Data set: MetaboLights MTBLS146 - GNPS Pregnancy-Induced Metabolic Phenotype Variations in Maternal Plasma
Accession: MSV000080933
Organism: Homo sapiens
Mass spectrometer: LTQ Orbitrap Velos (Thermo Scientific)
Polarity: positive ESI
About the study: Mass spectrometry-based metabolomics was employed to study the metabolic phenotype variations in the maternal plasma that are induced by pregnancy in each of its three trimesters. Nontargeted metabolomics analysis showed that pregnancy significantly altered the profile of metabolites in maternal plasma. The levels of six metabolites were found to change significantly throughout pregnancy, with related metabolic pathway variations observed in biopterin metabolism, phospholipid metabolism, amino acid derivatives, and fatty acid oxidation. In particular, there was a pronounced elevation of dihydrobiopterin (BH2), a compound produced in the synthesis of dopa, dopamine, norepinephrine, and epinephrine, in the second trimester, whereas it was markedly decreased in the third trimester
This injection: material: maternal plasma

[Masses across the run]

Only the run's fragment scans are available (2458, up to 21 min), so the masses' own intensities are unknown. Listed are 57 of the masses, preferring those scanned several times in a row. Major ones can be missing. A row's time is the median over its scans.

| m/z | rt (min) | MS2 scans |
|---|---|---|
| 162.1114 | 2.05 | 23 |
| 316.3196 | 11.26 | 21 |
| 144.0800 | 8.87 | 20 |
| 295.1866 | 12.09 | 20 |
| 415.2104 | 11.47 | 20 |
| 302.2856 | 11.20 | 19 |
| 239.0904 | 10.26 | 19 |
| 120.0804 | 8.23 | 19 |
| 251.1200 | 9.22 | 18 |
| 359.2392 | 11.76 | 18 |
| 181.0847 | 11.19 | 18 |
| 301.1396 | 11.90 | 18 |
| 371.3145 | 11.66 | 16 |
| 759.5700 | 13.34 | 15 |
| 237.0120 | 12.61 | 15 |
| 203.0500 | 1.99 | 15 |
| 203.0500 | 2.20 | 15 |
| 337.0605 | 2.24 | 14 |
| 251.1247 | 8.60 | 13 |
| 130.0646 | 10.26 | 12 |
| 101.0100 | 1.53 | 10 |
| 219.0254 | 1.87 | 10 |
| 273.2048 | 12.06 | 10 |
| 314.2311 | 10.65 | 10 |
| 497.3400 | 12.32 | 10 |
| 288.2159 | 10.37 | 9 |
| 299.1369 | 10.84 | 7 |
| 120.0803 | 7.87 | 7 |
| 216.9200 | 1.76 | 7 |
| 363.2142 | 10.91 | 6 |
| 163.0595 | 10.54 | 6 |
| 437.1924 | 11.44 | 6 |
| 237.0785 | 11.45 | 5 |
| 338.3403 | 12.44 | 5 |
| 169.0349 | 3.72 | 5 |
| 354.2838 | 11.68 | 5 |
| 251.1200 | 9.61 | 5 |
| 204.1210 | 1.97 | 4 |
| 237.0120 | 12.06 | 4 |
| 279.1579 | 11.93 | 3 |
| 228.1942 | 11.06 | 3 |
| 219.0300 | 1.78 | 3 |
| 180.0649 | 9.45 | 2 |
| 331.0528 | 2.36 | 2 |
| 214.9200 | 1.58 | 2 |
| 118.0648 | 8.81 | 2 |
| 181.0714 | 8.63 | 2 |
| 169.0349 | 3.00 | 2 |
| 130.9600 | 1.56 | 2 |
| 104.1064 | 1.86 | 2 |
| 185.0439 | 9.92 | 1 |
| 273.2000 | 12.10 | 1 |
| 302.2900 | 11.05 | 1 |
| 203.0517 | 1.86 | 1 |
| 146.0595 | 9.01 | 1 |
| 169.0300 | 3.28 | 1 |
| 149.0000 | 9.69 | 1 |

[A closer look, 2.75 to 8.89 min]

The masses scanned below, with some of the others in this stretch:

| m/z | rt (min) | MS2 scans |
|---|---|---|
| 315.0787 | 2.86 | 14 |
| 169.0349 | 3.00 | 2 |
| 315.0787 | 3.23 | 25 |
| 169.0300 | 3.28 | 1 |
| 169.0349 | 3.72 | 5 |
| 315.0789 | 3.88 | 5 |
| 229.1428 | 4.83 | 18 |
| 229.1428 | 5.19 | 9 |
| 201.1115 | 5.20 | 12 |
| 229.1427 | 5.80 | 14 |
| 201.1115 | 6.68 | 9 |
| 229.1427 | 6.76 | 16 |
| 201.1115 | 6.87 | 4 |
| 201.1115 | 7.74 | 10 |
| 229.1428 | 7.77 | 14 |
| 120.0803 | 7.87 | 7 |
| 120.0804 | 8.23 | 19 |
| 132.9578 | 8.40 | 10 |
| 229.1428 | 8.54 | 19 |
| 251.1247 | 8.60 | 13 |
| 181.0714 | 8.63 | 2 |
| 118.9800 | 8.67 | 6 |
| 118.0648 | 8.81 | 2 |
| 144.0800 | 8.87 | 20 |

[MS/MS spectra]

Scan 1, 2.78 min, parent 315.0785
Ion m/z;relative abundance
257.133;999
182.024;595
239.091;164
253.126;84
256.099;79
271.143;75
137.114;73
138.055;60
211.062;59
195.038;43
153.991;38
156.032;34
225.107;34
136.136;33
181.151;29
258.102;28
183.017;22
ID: Best ion formula, uncertain: C10H16N2NaO8+. A better scan would help confirm this. Much of the strong signal is not assigned to this ion.

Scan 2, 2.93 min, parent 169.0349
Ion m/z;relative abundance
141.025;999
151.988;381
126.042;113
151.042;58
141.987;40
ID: Best ion formula, uncertain: C5H5N4O3+. A better scan would help confirm this. Much of the strong signal is not assigned to this ion.

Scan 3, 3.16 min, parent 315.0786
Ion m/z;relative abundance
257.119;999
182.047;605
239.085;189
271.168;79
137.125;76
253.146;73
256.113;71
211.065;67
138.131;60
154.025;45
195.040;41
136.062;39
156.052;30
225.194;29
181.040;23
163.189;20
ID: Best ion formula, uncertain: C10H16N2NaO8+. A better scan would help confirm this. Much of the strong signal is not assigned to this ion.

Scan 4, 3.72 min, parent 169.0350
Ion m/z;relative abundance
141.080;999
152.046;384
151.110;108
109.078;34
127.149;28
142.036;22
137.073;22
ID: The ion is C5H5N4O3+. A better scan would help confirm this. Much of the strong signal is not assigned to this ion.

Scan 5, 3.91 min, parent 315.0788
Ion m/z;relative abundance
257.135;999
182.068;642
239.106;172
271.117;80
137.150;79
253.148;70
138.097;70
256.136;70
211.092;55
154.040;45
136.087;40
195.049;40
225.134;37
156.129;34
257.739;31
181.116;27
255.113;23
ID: The ion is C10H16N2NaO8+. A better scan would help confirm this. Much of the strong signal is not assigned to this ion.

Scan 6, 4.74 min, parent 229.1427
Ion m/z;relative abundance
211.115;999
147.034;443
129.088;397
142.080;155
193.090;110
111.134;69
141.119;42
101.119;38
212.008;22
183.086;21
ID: Best ion formula, uncertain: C12H21O4+. A better scan would help confirm this. Much of the strong signal is not assigned to this ion.

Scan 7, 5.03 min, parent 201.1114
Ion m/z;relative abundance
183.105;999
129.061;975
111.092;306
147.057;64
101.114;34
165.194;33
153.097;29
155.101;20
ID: Best ion formula, uncertain: C10H17O4+. A better scan would help confirm this. Much of the strong signal is not assigned to this ion.

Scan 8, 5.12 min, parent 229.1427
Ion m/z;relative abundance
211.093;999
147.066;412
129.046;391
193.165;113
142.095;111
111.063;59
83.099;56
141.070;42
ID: The ion is C12H21O4+. A better scan would help confirm this. Much of the strong signal is not assigned to this ion.

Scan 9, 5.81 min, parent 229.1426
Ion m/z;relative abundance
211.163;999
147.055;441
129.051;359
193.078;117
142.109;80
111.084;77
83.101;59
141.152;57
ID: The ion is C12H21O4+. A better scan would help confirm this. Much of the strong signal is not assigned to this ion.

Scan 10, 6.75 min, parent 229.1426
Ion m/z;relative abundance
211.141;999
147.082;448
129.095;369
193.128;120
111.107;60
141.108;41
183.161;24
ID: Best ion formula, uncertain: C12H21O4+. Much of the strong signal is not assigned to this ion.

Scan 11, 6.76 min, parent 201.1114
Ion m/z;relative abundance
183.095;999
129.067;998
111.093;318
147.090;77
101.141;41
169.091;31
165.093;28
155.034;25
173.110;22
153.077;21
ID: Best ion formula, uncertain: C10H17O4+. A better scan would help confirm this. Much of the strong signal is not assigned to this ion.

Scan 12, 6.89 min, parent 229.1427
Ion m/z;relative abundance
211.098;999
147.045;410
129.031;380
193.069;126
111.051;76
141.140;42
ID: Best ion formula, uncertain: C12H21O4+. A better scan would help confirm this. Much of the strong signal is not assigned to this ion.

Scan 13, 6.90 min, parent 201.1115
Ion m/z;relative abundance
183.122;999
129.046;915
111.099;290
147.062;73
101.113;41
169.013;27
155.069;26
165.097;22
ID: Best ion formula, uncertain: C10H17O4+. A better scan would help confirm this. Much of the strong signal is not assigned to this ion.

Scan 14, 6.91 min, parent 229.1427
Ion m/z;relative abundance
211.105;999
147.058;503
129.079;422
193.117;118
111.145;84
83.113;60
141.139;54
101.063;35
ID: Best ion formula, uncertain: C12H21O4+. A better scan would help confirm this. Much of the strong signal is not assigned to this ion.

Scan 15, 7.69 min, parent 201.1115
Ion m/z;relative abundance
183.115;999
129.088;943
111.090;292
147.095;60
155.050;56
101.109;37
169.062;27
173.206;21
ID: Best ion formula, uncertain: C10H17O4+. A better scan would help confirm this. Much of the strong signal is not assigned to this ion.

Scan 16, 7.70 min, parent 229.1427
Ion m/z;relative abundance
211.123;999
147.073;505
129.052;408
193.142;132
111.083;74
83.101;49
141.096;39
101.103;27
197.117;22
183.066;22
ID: Best ion formula, uncertain: C12H21O4+. A better scan would help confirm this. Much of the strong signal is not assigned to this ion.

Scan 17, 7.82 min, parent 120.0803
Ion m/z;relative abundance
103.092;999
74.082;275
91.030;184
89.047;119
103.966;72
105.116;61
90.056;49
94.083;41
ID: Best ion formula, uncertain: C8H10N+. A better scan would help confirm this. Much of the strong signal is not assigned to this ion.

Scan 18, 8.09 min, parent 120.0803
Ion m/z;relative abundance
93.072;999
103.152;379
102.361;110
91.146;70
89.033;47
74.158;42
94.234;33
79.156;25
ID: Best ion formula, uncertain: C8H10N+. A better scan would help confirm this. Much of the strong signal is not assigned to this ion.

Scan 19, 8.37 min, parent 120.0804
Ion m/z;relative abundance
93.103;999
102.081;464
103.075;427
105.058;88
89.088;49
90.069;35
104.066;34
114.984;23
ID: Best ion formula, uncertain: C8H10N+. A better scan would help confirm this. Much of the strong signal is not assigned to this ion.

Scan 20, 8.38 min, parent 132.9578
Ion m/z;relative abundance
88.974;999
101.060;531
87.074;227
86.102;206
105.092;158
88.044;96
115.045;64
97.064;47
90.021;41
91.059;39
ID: Reads as inorganic or metal-containing ion. A better scan would help confirm this. Confidence 0.73.

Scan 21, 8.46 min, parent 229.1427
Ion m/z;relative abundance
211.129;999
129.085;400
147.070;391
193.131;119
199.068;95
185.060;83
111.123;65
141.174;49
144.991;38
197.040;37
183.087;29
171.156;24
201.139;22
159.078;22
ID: Best ion formula, uncertain: C12H21O4+. A better scan would help confirm this.

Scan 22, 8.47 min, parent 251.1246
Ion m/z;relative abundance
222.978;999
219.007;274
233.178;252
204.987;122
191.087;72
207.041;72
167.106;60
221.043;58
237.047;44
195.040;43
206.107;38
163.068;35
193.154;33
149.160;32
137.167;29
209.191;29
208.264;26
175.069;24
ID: Best ion formula, uncertain: C12H20NaO4+. This ion alone may not settle the call. Much of the strong signal is not assigned to this ion.

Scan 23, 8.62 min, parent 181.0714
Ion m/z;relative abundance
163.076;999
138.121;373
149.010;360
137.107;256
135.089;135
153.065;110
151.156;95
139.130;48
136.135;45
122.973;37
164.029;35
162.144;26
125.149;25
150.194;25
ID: Best ion formula, uncertain: C7H9N4O2+. A better scan would help confirm this. Much of the strong signal is not assigned to this ion.

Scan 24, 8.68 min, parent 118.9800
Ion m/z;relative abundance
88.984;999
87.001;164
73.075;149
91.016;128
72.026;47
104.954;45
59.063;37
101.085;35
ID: Reads as inorganic or metal-containing ion. A better scan would help confirm this. Confidence 0.78.

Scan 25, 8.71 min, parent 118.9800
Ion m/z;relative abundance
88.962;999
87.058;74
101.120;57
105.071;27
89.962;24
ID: Reads as inorganic or metal-containing ion. A better scan would help confirm this. Confidence 0.78.

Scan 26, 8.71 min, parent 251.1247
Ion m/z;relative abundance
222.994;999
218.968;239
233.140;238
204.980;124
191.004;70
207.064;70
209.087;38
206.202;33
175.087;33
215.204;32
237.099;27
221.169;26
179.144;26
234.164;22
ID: Best ion formula, uncertain: C12H20NaO4+. This ion alone may not settle the call. Much of the strong signal is not assigned to this ion.

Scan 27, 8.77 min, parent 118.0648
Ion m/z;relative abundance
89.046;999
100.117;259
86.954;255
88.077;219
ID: Best ion formula, uncertain: C8H8N+. A better scan would help confirm this. Much of the strong signal is not assigned to this ion.

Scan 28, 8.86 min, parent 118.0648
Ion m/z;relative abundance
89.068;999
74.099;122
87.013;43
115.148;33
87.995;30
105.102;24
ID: Best ion formula, uncertain: C8H8N+. A better scan would help confirm this. Much of the strong signal is not assigned to this ion.

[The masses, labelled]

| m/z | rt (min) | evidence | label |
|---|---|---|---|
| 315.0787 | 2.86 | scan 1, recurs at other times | tentatively C10H16N2NaO8+ (the spectrum may be mixed) (perhaps background, or a peak's tail) |
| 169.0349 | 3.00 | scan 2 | tentatively C5H5N4O3+ (the spectrum may be mixed) |
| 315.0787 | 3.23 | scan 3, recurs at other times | tentatively C10H16N2NaO8+ (the spectrum may be mixed) (perhaps background, or a peak's tail) |
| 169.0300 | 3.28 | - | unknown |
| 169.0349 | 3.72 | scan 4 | probably C5H5N4O3+ (the spectrum may be mixed) |
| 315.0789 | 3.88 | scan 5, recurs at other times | probably C10H16N2NaO8+ (the spectrum may be mixed) (perhaps background, or a peak's tail) |
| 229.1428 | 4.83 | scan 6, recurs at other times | tentatively C12H21O4+ (the spectrum may be mixed) (perhaps background, or a peak's tail) |
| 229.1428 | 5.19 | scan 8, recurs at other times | probably C12H21O4+ (the spectrum may be mixed) (perhaps background, or a peak's tail) |
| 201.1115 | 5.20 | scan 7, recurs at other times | tentatively C10H17O4+ (the spectrum may be mixed) (perhaps background, or a peak's tail) |
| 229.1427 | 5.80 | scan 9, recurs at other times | probably C12H21O4+ (the spectrum may be mixed) (perhaps background, or a peak's tail) |
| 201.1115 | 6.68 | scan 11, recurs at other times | tentatively C10H17O4+ (the spectrum may be mixed) (perhaps background, or a peak's tail) |
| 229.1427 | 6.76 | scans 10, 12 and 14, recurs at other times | tentatively C12H21O4+ (the spectrum may be mixed) (perhaps background, or a peak's tail) |
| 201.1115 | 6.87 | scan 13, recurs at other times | tentatively C10H17O4+ (the spectrum may be mixed) (perhaps background, or a peak's tail) |
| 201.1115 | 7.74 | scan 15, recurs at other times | tentatively C10H17O4+ (the spectrum may be mixed) (perhaps background, or a peak's tail) |
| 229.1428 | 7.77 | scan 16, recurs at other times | tentatively C12H21O4+ (the spectrum may be mixed) (perhaps background, or a peak's tail) |
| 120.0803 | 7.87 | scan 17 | tentatively C8H10N+ (the spectrum may be mixed) |
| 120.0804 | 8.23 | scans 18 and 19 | tentatively C8H10N+ (the spectrum may be mixed) |
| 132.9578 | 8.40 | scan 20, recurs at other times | probably an inorganic or metal-containing ion (perhaps background, or a peak's tail) |
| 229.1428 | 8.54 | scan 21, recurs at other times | tentatively C12H21O4+ (perhaps background, or a peak's tail) |
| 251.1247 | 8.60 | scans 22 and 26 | tentatively C12H20NaO4+ (the spectrum may be mixed) |
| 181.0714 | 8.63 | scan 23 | tentatively C7H9N4O2+ (the spectrum may be mixed) |
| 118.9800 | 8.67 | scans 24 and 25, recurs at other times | probably an inorganic or metal-containing ion (perhaps background, or a peak's tail) |
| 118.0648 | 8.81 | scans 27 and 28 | tentatively C8H8N+ (the spectrum may be mixed) |
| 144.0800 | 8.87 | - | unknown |